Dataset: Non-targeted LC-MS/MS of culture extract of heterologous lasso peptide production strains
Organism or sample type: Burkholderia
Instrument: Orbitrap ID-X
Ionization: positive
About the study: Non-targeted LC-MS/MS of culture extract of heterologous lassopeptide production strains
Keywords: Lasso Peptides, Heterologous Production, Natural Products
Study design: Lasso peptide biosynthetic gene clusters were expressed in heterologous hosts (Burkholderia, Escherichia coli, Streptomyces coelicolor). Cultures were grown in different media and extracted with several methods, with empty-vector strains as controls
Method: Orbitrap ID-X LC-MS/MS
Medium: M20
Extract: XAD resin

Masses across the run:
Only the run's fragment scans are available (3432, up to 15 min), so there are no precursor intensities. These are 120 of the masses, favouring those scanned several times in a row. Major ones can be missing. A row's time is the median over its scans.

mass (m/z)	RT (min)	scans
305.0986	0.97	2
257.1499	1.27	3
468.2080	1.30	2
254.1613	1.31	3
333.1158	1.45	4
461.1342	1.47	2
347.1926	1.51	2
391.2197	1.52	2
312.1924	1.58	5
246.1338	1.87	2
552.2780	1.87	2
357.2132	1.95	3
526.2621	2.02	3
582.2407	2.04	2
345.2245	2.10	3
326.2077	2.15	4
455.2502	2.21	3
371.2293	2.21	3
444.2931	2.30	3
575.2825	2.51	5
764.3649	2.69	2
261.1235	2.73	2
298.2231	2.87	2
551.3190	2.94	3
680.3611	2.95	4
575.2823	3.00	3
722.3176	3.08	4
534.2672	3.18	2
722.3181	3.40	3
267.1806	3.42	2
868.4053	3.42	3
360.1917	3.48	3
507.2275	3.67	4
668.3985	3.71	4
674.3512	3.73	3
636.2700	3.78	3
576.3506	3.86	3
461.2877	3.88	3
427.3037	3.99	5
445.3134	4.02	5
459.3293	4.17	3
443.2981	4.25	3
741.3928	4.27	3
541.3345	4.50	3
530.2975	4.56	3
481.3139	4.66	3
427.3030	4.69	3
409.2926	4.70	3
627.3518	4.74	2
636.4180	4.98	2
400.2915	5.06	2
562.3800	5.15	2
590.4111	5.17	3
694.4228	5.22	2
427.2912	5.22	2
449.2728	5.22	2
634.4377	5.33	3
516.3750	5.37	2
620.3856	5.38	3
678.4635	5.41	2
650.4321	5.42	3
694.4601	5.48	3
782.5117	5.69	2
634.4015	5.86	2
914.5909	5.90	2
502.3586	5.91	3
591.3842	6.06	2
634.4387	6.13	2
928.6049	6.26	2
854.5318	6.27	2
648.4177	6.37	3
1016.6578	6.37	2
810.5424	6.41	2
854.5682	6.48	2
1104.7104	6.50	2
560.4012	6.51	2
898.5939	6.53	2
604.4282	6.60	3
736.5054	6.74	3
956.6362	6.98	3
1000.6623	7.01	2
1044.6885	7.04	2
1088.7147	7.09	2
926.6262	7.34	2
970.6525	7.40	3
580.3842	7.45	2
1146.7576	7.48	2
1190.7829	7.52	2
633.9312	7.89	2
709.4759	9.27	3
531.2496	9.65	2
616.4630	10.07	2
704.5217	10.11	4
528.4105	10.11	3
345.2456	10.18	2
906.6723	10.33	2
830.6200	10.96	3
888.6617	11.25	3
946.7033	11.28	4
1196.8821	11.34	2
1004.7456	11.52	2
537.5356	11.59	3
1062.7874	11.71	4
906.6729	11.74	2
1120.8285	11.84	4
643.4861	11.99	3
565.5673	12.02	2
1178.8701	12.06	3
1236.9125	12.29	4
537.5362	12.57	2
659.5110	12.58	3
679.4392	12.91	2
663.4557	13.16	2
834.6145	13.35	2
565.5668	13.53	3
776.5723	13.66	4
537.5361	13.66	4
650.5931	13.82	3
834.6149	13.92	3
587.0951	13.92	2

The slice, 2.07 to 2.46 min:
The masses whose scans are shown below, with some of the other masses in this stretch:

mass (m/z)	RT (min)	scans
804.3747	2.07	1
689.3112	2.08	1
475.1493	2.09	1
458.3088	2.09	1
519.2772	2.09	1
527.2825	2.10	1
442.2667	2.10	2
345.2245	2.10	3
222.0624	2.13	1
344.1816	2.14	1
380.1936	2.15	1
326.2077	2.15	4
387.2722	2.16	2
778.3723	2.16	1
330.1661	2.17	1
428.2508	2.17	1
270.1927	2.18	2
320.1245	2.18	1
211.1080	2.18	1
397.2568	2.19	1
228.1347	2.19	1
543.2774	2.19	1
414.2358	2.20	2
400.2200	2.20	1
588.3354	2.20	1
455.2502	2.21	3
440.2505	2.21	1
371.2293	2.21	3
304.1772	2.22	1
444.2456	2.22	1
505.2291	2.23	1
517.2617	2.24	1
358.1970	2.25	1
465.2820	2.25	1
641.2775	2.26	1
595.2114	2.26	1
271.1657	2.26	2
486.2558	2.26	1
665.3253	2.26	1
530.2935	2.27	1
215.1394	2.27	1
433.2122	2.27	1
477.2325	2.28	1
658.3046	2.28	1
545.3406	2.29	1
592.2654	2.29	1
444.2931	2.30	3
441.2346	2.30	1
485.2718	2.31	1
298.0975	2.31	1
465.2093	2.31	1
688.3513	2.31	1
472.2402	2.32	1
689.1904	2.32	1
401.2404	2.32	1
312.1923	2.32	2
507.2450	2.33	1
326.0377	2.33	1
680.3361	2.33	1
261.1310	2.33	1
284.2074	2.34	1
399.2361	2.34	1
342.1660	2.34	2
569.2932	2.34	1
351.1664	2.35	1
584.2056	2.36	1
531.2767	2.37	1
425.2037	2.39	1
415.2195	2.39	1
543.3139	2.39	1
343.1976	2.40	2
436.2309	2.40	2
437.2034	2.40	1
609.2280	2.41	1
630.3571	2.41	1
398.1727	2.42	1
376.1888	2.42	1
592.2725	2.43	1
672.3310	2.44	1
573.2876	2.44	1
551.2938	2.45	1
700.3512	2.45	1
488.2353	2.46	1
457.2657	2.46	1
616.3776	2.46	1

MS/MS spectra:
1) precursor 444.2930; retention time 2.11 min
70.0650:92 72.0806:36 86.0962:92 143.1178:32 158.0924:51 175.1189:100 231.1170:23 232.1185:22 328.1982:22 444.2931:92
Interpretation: Ion formula probably C19H38N7O5+. Confidence 0.65.
Fragment ions: 70.0650: C4H8N+ | 72.0806: C4H10N+ | 86.0962: C5H12N+ | 143.1178: C7H15N2O+ | 158.0924: C6H12N3O2+ | 175.1189: C6H15N4O2+ | 328.1982: C14H26N5O4+ | 444.2931: precursor

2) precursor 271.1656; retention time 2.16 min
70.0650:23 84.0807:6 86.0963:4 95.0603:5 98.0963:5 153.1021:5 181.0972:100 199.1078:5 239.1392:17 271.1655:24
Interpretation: Ion C13H23N2O4+, likely [M+H]+ of C13H22N2O4; structure open. Confidence 0.79.
Fragment ions: 70.0650: C4H8N+ | 84.0807: C5H10N+ | 86.0963: C5H12N+ | 95.0603: C5H7N2+ | 98.0963: C6H12N+ | 153.1021: C8H13N2O+ | 181.0972: C9H13N2O2+ (loss of C4H10O2) | 199.1078: C9H15N2O3+ (loss of C4H8O) | 239.1392: C12H19N2O3+ (loss of CH4O) | 271.1655: precursor
Candidates for C13H22N2O4 [M+H]+, with the chance of each: COCCCOCCN1CC(=O)NC(C2CC2)C1=O, p=0.07 | COCC(CN1CCC(=O)N2CCCC2C1=O)OC, p=0.03 | none of these, p=0.90

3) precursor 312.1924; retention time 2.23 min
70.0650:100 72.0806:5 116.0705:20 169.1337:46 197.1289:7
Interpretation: Ion C15H26N3O4+, likely [M+H]+ of C15H25N3O4; structure open. Confidence 1.00.
Fragment ions: 70.0650: C4H8N+ | 72.0806: C4H10N+ | 116.0705: C5H10NO2+ | 169.1337: C9H17N2O+ | 197.1289: C10H17N2O2+
Candidates for C15H25N3O4 [M+H]+, with the chance of each: Pro-Val-Pro, CC(C)C(NC(=O)C1CCCN1)C(=O)N1CCCC1C(=O)O, p=0.51 | Val-pro-pro, CC(C)C(N)C(=O)N1CCCC1C(=O)N1CCCC1C(=O)O, p=0.06 | none of these, p=0.43

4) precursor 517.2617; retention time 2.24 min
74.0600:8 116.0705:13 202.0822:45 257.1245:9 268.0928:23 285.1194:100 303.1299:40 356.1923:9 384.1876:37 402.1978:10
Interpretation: Ion C21H37N6O9+, likely [M+H]+ of C21H36N6O9; structure open. Confidence 0.99.
Fragment ions: 74.0600: C3H8NO+ | 116.0705: C5H10NO2+ | 202.0822: C7H12N3O4+ | 257.1245: C10H17N4O4+ | 268.0928: C11H14N3O5+ | 285.1194: C11H17N4O5+ | 303.1299: C11H19N4O6+ | 384.1876: C16H26N5O6+ | 402.1978: C16H28N5O7+

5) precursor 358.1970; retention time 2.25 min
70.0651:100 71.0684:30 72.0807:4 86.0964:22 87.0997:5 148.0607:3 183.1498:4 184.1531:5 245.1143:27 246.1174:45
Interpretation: Tentatively Ile-Pro-Glu, CCC(C)C(N)C(=O)N1CCCC1C(=O)NC(CCC(=O)O)C(=O)O or a related isomer (C16H27N3O6, [M+H]+). Confidence 0.52.
Fragment ions: 70.0651: C4H8N+ | 72.0807: C4H10N+ | 86.0964: C5H12N+ | 245.1143: C10H17N2O5+
Candidates for C16H27N3O6 [M+H]+, with the chance of each: Ile-Pro-Glu, CCC(C)C(N)C(=O)N1CCCC1C(=O)NC(CCC(=O)O)C(=O)O, p=0.12 | Leu-Pro-Glu, CC(C)CC(N)C(=O)N1CCCC1C(=O)NC(CCC(=O)O)C(=O)O, p=0.10 | none of these, p=0.78

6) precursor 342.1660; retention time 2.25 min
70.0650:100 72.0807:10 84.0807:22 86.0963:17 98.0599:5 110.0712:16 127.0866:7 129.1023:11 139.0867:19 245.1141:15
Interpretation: Ion C15H24N3O6+, likely [M+H]+ of C15H23N3O6; structure open. Confidence 0.93.
Fragment ions: 70.0650: C4H8N+ | 72.0807: C4H10N+ | 84.0807: C5H10N+ | 86.0963: C5H12N+ | 98.0599: C5H8NO+ | 110.0712: C5H8N3+ | 127.0866: C6H11N2O+ | 129.1023: C6H13N2O+ | 139.0867: C7H11N2O+ | 245.1141: C10H17N2O5+ (loss of C5H7NO)

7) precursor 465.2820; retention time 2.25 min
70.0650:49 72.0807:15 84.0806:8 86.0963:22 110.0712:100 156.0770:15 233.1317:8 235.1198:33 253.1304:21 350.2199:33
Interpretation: Ion C22H37N6O5+, likely [M+H]+ of C22H36N6O5; structure open. Confidence 0.98. Class: Polypeptides.
Fragment ions: 70.0650: C4H8N+ | 72.0807: C4H10N+ | 84.0806: C5H10N+ | 86.0963: C5H12N+ | 110.0712: C5H8N3+ | 156.0770: C6H10N3O2+ | 233.1317: C18H17+ | 235.1198: C11H15N4O2+ | 253.1304: C11H17N4O3+

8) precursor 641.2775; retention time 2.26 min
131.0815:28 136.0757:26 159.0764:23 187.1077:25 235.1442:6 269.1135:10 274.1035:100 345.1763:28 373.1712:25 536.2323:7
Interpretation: Small ions: 159.0764 C6H11N2O3+, 136.0757 C8H10NO+, 131.0815 C5H11N2O2+. Commonly read as 136.0757 (tyrosine immonium), though other structures fit. Formula: undetermined. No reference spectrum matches.

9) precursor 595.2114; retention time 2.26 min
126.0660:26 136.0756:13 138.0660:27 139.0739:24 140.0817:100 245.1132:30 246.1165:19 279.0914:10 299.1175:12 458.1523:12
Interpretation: Small ions: 140.0817 C6H10N3O+, 138.0660 C6H8N3O+, 136.0756 C8H10NO+, 126.0660 C5H8N3O+. Formula: undetermined. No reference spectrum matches.

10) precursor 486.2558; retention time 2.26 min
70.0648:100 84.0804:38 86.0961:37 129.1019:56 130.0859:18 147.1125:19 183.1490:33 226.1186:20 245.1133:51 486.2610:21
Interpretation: Ion formula probably C21H36N5O8+. Confidence 0.89. Class: Polypeptides. This scan alone may not settle the call.
Fragment ions: 70.0648: C4H8N+ | 84.0804: C5H10N+ | 86.0961: C5H12N+ | 129.1019: C6H13N2O+ | 130.0859: C6H12NO2+ | 147.1125: C6H15N2O2+ | 183.1490: C10H19N2O+ | 226.1186: C10H16N3O3+ | 245.1133: C10H17N2O5+ | 486.2610: precursor
Candidates for C21H35N5O8 [M+H]+, with the chance of each: CC(C)CC(NC(=O)C(CC(=O)O)NC(=O)C1CCC(=O)N1)C(=O)NC(CCCCN)C(=O)O (in silico), p=0.10 | CCC(C)C(NC(=O)C(CC(=O)O)NC(=O)C1CCC(=O)N1)C(=O)NC(CCCCN)C(=O)O (in silico), p=0.03 | none of these, p=0.87

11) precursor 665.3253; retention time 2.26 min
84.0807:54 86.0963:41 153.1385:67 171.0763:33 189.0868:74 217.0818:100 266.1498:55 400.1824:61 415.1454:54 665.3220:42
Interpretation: Small ions: 171.0763 C7H11N2O3+, 153.1385 C9H17N2+, 86.0963 C5H12N+, 84.0807 C5H10N+. Commonly read as 86.0963 (leucine or isoleucine immonium), 84.0807 (lysine or pipecolate immonium), though other structures fit. Formula: undetermined. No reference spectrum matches.

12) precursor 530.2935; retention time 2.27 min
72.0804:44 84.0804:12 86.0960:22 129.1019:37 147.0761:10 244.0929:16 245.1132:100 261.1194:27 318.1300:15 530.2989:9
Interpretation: Ion formula probably C22H40N7O8+. Confidence 0.60.
Fragment ions: 72.0804: C4H10N+ | 84.0804: C5H10N+ | 86.0960: C5H12N+ | 129.1019: C6H13N2O+ | 147.0761: C5H11N2O3+ | 244.0929: C9H14N3O5+ | 245.1132: C10H17N2O5+ | 261.1194: C9H17N4O5+ | 318.1300: C12H20N3O7+ | 530.2989: precursor
Candidates for C22H39N7O8 [M+H]+, with the chance of each: CCC(C)C(N)C(=O)NCC(=O)NC(C(=O)NC(CC(N)=O)C(=O)NC(CCC(N)=O)C(=O)O)C(C)C, p=0.10 | CCC(C)C(NC(=O)C(NC(=O)CNC(=O)CNC(=O)CN)C(C)C)C(=O)NC(CCC(N)=O)C(=O)O, p=0.08 | none of these, p=0.82

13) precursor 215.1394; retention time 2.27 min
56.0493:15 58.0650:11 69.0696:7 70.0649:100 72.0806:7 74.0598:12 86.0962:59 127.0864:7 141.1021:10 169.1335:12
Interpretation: C10H18N2O3, [M+H]+: H-Pro-Val-OH or an isomer (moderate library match). CC(C)C(NC(=O)C1CCCN1)C(=O)O.
Fragment ions: 69.0696: C5H9+ | 70.0649: C4H8N+ | 72.0806: C4H10N+ | 74.0598: C3H8NO+ | 86.0962: C5H12N+ | 169.1335: C9H17N2O+ (loss of CH2O2)

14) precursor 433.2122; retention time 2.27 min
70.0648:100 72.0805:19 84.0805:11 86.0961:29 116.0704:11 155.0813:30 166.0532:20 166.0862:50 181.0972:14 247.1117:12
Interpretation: Ranked ion formulas (unconfirmed): C26H29N2O4+ 0.69; C18H33N4O6S+ 0.15. If right, neutral C26H28N2O4, [M+H]+. Under C26H29N2O4+: fragment formulas: 247.1117 C18H15O+, 181.0972 C9H13N2O2+, 166.0862 C9H12NO2+, 155.0813 C7H11N2O2+, 116.0704 C5H10NO2+, 86.0961 C5H12N+, 84.0805 C5H10N+, 72.0805 C4H10N+, 70.0648 C4H8N+. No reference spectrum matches.

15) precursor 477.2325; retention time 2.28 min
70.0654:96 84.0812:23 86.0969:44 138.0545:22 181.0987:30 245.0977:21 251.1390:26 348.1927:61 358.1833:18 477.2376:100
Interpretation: Small ions: 86.0969 C5H12N+, 84.0812 C5H10N+, 70.0654 C4H8N+. Commonly read as 86.0969 (leucine or isoleucine immonium), 84.0812 (lysine or pipecolate immonium), 70.0654 (proline immonium), though other structures fit. Formula: undetermined. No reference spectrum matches.

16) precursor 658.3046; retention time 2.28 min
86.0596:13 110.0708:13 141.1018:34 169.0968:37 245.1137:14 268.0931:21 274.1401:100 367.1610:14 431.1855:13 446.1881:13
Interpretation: Ion formula probably C27H44N7O12+. This scan alone may not settle the call. Confidence 0.81.
Fragment ions: 86.0596: C4H8NO+ | 110.0708: C5H8N3+ | 141.1018: C7H13N2O+ | 169.0968: C8H13N2O2+ | 446.1881: C17H28N5O9+

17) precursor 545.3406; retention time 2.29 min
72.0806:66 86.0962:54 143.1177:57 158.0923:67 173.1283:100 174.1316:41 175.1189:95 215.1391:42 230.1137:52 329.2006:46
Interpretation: Small ions: 173.1283 C8H17N2O2+, 158.0923 C6H12N3O2+, 143.1177 C7H15N2O+, 86.0962 C5H12N+, 72.0806 C4H10N+. Commonly read as 86.0962 (leucine or isoleucine immonium), though other structures fit. Formula: undetermined. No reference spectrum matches.

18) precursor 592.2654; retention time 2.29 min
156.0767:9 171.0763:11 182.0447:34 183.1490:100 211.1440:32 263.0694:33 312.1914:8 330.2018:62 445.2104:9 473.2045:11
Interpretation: Small ions: 171.0763 C7H11N2O3+, 156.0767 C6H10N3O2+. Ranked ion formulas (unconfirmed): C32H38N3O8+ 0.09. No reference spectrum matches.

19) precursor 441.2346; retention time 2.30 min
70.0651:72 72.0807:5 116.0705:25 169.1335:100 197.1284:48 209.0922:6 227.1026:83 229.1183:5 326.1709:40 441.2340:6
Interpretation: Ion C20H33N4O7+, likely [M+H]+ of C20H32N4O7; structure open. Confidence 0.98. Class: Polypeptides.
Fragment ions: 70.0651: C4H8N+ | 72.0807: C4H10N+ | 116.0705: C5H10NO2+ | 169.1335: C9H17N2O+ | 197.1284: C10H17N2O2+ | 209.0922: C10H13N2O3+ | 227.1026: C10H15N2O4+ | 229.1183: C10H17N2O4+ | 326.1709: C15H24N3O5+ | 441.2340: precursor
Candidates for C20H32N4O7 [M+H]+, with the chance of each: CC(C)C(NC(=O)C1CCCN1)C(=O)NC(CCC(=O)O)C(=O)N1CCCC1C(=O)O (in silico), p=0.22 | none of these, p=0.78

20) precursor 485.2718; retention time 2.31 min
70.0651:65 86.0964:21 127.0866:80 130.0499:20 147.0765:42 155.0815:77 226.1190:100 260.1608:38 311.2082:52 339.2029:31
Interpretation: Ion C21H37N6O7+, likely [M+H]+ of C21H36N6O7; structure open. Confidence 0.74.
Fragment ions: 70.0651: C4H8N+ | 86.0964: C5H12N+ | 127.0866: C6H11N2O+ | 130.0499: C5H8NO3+ | 147.0765: C5H11N2O3+ | 155.0815: C7H11N2O2+ | 226.1190: C10H16N3O3+ | 260.1608: C11H22N3O4+ | 311.2082: C15H27N4O3+ | 339.2029: C16H27N4O4+

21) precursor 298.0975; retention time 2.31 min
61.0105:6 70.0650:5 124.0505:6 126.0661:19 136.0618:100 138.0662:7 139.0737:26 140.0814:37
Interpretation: Best structure, with high confidence: 5'-methylthioadenosine, CSCC1OC(n2cnc3c(N)ncnc32)C(O)C1O (C11H15N5O3S, [M+H]+). Confidence 0.93.
Fragment ions: 61.0105: C2H5S+ | 70.0650: C4H8N+ | 124.0505: C5H6N3O+ | 126.0661: C5H8N3O+ | 136.0618: C5H6N5+ protonated adenine | 139.0737: C6H9N3O+• | 140.0814: C6H10N3O+
Candidates for C11H15N5O3S [M+H]+, with the chance of each: 5'-methylthioadenosine, CSCC1OC(n2cnc3c(N)ncnc32)C(O)C1O, p=0.93 | none of these, p=0.07

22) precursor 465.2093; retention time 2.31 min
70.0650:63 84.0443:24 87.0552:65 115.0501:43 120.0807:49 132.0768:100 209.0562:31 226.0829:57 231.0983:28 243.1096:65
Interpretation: Small ions: 120.0807 C8H10N+, 115.0501 C4H7N2O2+, 87.0552 C3H7N2O+, 84.0443 C4H6NO+, 70.0650 C4H8N+. Commonly read as 120.0807 (phenylalanine immonium), 84.0443 (glutamate or glutamine fragment), 70.0650 (proline immonium), though other structures fit. Ranked ion formulas (unconfirmed): C20H29N6O7+ 0.16. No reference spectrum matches.

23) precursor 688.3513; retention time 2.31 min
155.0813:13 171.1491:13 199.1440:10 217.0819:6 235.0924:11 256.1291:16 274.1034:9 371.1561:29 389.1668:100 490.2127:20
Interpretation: Small ions: 171.1491 C9H19N2O+, 155.0813 C7H11N2O2+. Formula: undetermined. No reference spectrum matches.

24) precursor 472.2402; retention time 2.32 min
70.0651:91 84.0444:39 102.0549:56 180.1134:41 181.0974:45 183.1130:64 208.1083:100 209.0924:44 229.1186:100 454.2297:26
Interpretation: Ion C20H34N5O8+, likely [M+H]+ of C20H33N5O8; structure open. Confidence 0.99.
Fragment ions: 70.0651: C4H8N+ | 84.0444: C4H6NO+ | 102.0549: C4H8NO2+ | 180.1134: C9H14N3O+ | 181.0974: C9H13N2O2+ | 183.1130: C9H15N2O2+ | 208.1083: C10H14N3O2+ | 209.0924: C10H13N2O3+ | 229.1186: C10H17N2O4+ | 454.2297: C20H32N5O7+ (loss of H2O)
Candidates for C20H33N5O8 [M+H]+, with the chance of each: CC(C)C(NC(=O)C(CCC(=O)O)NC(=O)C1CCCN1C(=O)C(N)CCC(N)=O)C(=O)O (in silico), p=0.12 | none of these, p=0.88

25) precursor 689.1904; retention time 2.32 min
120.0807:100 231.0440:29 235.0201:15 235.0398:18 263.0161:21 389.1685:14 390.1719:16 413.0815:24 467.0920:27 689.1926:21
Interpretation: Small ions: 120.0807 C8H10N+. Commonly read as 120.0807 (phenylalanine immonium), though other structures fit. Formula: undetermined. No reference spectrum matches.

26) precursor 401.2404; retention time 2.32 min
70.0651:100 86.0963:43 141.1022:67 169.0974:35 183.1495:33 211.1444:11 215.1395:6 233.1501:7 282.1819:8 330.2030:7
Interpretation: Ion C18H33N4O6+, likely [M+H]+ of C18H32N4O6; structure open. Confidence 1.00. Class: Polypeptides.
Fragment ions: 70.0651: C4H8N+ | 86.0963: C5H12N+ | 141.1022: C7H13N2O+ | 169.0974: C8H13N2O2+ | 183.1495: C10H19N2O+ | 211.1444: C11H19N2O2+ | 215.1395: C10H19N2O3+ | 233.1501: C10H21N2O4+ | 282.1819: C14H24N3O3+ | 330.2030: C15H28N3O5+ (loss of C3H5NO)
Candidates for C18H32N4O6 [M+H]+, with the chance of each: CC(C)CC(NC(=O)C1CCCN1C(=O)C(C)N)C(=O)NC(C(=O)O)C(C)O (in silico), p=0.12 | none of these, p=0.88

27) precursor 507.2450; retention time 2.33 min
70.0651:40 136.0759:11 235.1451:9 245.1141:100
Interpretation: Ion formula probably C24H35N4O8+. Confidence 0.73.
Fragment ions: 70.0651: C4H8N+ | 136.0759: C8H10NO+ | 235.1451: C13H19N2O2+ | 245.1141: C10H17N2O5+
Candidates for C24H34N4O8 [M+H]+, with the chance of each: CC(C)C(N)C(=O)NC(Cc1ccc(O)cc1)C(=O)N1CCCC1C(=O)NC(CCC(=O)O)C(=O)O (in silico), p=0.14 | CC(C)C(NC(=O)C(N)Cc1ccc(O)cc1)C(=O)N1CCCC1C(=O)NC(CCC(=O)O)C(=O)O (in silico), p=0.03 | none of these, p=0.83

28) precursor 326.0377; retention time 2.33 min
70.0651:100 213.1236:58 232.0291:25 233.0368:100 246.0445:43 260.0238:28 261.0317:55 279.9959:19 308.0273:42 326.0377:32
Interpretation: Tentatively Urothion, CSc1c(C(O)CO)sc2nc3nc(N)[nH]c(=O)c3nc12 (C11H11N5O3S2, [M+H]+). Confidence 0.70.
Fragment ions: 70.0651: C4H8N+ | 232.0291: C9H6N5OS+ (loss of C2H6O2S) | 246.0445: C10H8N5OS+ (loss of CH4O2S) | 260.0238: C10H6N5O2S+ | 261.0317: C10H7N5O2S+• | 279.9959: C9H6N5O2S2+ (loss of C2H6O) | 308.0273: C11H10N5O2S2+ (loss of H2O) | 326.0377: precursor
Candidates for C11H11N5O3S2 [M+H]+, with the chance of each: Urothion, CSc1c(C(O)CO)sc2nc3nc(N)[nH]c(=O)c3nc12, p=0.70 | none of these, p=0.30

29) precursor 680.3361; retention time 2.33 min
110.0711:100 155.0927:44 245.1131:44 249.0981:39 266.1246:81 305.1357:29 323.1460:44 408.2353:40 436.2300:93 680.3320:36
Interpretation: Ion C29H46N9O10+, likely [M+H]+ of C29H45N9O10; structure open. Confidence 0.99.
Fragment ions: 110.0711: C5H8N3+ | 155.0927: C6H11N4O+ | 245.1131: C10H17N2O5+ | 249.0981: C11H13N4O3+ | 680.3320: precursor

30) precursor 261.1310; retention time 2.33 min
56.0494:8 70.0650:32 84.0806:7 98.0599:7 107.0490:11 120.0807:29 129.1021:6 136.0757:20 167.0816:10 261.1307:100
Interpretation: Small ions: 167.0816 C8H11N2O2+, 136.0757 C8H10NO+, 129.1021 C6H13N2O+, 120.0807 C8H10N+, 107.0490 C7H7O+, 98.0599 C5H8NO+, 84.0806 C5H10N+, 70.0650 C4H8N+, 56.0494 C3H6N+. Commonly read as 136.0757 (tyrosine immonium), 120.0807 (phenylalanine immonium), 84.0806 (lysine or pipecolate immonium), though other structures fit. Ranked ion formulas (unconfirmed): C8H17N6O4+ 0.18. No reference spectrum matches.

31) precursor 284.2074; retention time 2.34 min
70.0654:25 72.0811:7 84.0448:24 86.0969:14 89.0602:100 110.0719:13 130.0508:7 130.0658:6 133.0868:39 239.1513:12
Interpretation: Ion formula probably C12H30NO6+. Confidence 0.81.
Fragment ions: 89.0602: C4H9O2+

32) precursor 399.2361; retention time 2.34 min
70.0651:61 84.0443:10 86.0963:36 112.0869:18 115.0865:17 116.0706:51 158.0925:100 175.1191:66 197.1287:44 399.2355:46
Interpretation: Ion C17H31N6O5+, likely [M+H]+ of C17H30N6O5; structure open. Confidence 0.98. Class: Polypeptides.
Fragment ions: 70.0651: C4H8N+ | 84.0443: C4H6NO+ | 86.0963: C5H12N+ | 112.0869: C5H10N3+ | 115.0865: C5H11N2O+ | 116.0706: C5H10NO2+ | 158.0925: C6H12N3O2+ | 175.1191: C6H15N4O2+ | 197.1287: C10H17N2O2+ | 399.2355: precursor
Candidates for C17H30N6O5 [M+H]+, with the chance of each: CC(C)CC(NC(=O)C1CCC(=O)N1)C(=O)NC(CCCN=C(N)N)C(=O)O, p=0.45 | Pyroglutamylisoleucylarginine, CCC(C)C(NC(=O)C1CCC(=O)N1)C(=O)NC(CCCN=C(N)N)C(=O)O, p=0.12 | none of these, p=0.43

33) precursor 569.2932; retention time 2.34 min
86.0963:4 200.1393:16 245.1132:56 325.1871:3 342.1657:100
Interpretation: Ion formula probably C25H41N6O9+. Confidence 0.51.
Fragment ions: 200.1393: C9H18N3O2+ | 245.1132: C10H17N2O5+ | 342.1657: C15H24N3O6+

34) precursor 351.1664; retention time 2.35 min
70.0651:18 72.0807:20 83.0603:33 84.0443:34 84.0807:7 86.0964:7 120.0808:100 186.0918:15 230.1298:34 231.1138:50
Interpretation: Tentatively Gln-Phe-Gly, NC(=O)CCC(N)C(=O)NC(Cc1ccccc1)C(=O)NCC(=O)O or a related isomer (C16H22N4O5, [M+H]+). Confidence 0.57.
Fragment ions: 70.0651: C4H8N+ | 72.0807: C4H10N+ | 83.0603: C4H7N2+ | 84.0443: C4H6NO+ | 84.0807: C5H10N+ | 86.0964: C5H12N+ | 120.0808: C8H10N+ | 186.0918: C12H12NO+ | 231.1138: C13H15N2O2+

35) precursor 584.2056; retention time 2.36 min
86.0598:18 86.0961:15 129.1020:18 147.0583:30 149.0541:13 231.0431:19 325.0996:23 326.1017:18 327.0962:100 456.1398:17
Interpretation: Ion C21H38N5O10S2+, likely [M+H]+ of C21H37N5O10S2; structure open. This scan alone may not settle the call. Confidence 0.84.
Fragment ions: 86.0598: C4H8NO+ | 86.0961: C5H12N+ | 129.1020: C6H13N2O+ | 147.0583: C5H11N2OS+ | 327.0962: C9H19N4O7S+ | 456.1398: C14H26N5O10S+
Candidates for C21H37N5O10S2 [M+H]+, with the chance of each: CC(C)(CO)C(O)C(=O)NCCC(=O)NCCSSCC(NC(=O)CCC(N)C(=O)O)C(=O)NCC(=O)O (in silico), p=0.16 | none of these, p=0.84

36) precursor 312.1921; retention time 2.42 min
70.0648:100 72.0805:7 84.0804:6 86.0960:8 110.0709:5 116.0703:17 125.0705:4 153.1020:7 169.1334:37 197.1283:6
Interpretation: Tentatively Pro-Val-Pro, CC(C)C(NC(=O)C1CCCN1)C(=O)N1CCCC1C(=O)O or a related isomer (C15H25N3O4, [M+H]+). Confidence 0.52. Class: Carboxylic acids and derivatives.
Fragment ions: 70.0648: C4H8N+ | 72.0805: C4H10N+ | 84.0804: C5H10N+ | 86.0960: C5H12N+ | 110.0709: C5H8N3+ | 116.0703: C5H10NO2+ | 153.1020: C8H13N2O+ | 169.1334: C9H17N2O+ | 197.1283: C10H17N2O2+
Candidates for C15H25N3O4 [M+H]+, with the chance of each: Pro-Val-Pro, CC(C)C(NC(=O)C1CCCN1)C(=O)N1CCCC1C(=O)O, p=0.25 | Val-pro-pro, CC(C)C(N)C(=O)N1CCCC1C(=O)N1CCCC1C(=O)O, p=0.06 | none of these, p=0.69

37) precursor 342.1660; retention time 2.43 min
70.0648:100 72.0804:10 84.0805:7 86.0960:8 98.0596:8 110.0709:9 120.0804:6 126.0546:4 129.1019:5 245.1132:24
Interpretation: Ion C15H24N3O6+, likely [M+H]+ of C15H23N3O6; structure open. Confidence 0.94.
Fragment ions: 70.0648: C4H8N+ | 72.0804: C4H10N+ | 84.0805: C5H10N+ | 86.0960: C5H12N+ | 98.0596: C5H8NO+ | 110.0709: C5H8N3+ | 120.0804: C8H10N+ | 129.1019: C6H13N2O+ | 245.1132: C10H17N2O5+ (loss of C5H7NO)

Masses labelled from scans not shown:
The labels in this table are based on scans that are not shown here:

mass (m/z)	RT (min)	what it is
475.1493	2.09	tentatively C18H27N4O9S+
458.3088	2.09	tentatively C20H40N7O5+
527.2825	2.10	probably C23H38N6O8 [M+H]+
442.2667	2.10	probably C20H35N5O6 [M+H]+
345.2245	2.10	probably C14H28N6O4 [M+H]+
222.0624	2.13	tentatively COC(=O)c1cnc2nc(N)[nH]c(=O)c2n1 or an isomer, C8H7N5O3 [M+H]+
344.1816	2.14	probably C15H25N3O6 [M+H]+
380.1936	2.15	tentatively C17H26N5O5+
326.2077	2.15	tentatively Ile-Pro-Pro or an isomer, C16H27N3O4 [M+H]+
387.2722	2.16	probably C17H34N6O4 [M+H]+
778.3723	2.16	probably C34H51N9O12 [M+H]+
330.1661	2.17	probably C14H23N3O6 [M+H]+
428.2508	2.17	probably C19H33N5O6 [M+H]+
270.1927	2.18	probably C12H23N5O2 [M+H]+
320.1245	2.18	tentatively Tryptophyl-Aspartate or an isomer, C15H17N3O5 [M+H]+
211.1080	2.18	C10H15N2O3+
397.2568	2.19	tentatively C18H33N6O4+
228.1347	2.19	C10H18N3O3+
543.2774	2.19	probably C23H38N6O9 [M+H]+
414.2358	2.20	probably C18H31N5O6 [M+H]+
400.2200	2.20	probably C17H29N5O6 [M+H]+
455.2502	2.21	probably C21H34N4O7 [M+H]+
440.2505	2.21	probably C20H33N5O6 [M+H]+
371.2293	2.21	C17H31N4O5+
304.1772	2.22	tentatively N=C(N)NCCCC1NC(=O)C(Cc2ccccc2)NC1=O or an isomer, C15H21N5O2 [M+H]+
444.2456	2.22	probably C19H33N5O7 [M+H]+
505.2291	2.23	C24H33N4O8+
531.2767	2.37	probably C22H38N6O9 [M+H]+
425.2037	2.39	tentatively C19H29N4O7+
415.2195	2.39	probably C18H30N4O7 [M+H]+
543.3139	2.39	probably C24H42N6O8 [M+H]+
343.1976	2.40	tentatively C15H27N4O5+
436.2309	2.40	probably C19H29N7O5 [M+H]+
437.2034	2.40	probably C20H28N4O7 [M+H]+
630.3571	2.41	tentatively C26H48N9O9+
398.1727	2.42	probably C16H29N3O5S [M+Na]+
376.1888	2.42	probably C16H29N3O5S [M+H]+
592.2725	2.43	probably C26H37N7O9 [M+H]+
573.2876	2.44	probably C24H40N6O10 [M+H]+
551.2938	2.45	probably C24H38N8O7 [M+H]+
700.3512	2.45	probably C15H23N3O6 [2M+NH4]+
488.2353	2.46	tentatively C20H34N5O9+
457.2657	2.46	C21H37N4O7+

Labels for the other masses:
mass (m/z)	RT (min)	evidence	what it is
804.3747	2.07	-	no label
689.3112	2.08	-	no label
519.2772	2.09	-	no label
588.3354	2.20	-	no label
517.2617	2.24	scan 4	probably C21H36N6O9 [M+H]+
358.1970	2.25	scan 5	tentatively Ile-Pro-Glu or an isomer, C16H27N3O6 [M+H]+
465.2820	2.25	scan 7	probably C22H36N6O5 [M+H]+
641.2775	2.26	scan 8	no label
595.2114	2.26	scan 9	no label
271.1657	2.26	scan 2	probably C13H22N2O4 [M+H]+
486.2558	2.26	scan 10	tentatively C21H36N5O8+
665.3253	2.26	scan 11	no label
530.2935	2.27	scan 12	tentatively C22H40N7O8+
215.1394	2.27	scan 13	tentatively H-Pro-Val-OH or an isomer, C10H18N2O3 [M+H]+
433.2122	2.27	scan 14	no label
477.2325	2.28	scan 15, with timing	probably [M+Na]+ of the molecule that gives 455.2502 (C21H34N4O7)
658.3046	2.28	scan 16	tentatively C27H44N7O12+
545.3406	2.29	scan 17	no label
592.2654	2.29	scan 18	no label
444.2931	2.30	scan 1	tentatively C19H38N7O5+
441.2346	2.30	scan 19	probably C20H32N4O7 [M+H]+
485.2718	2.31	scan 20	probably C21H36N6O7 [M+H]+
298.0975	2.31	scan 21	5'-methylthioadenosine, C11H15N5O3S [M+H]+
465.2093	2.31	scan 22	no label
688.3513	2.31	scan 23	no label
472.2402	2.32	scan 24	probably C20H33N5O8 [M+H]+
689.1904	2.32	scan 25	no label
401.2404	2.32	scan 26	probably C18H32N4O6 [M+H]+
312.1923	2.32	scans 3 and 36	tentatively Pro-Val-Pro or an isomer, C15H25N3O4 [M+H]+
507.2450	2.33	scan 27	tentatively C24H35N4O8+
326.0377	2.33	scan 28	tentatively Urothion, C11H11N5O3S2 [M+H]+
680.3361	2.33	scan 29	probably C29H45N9O10 [M+H]+
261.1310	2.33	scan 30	no label
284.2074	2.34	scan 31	tentatively C12H30NO6+
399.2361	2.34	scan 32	probably C17H30N6O5 [M+H]+
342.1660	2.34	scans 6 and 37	probably C15H23N3O6 [M+H]+
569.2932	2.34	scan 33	tentatively C25H41N6O9+
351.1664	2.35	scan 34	tentatively Gln-Phe-Gly or an isomer, C16H22N4O5 [M+H]+
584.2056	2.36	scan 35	probably C21H37N5O10S2 [M+H]+
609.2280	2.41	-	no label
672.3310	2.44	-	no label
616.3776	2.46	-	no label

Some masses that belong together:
- At 2.21 min, 2 masses probably come from one molecule, C21H34N4O7: 455.2502 [M+H]+ and 477.2325 [M+Na]+.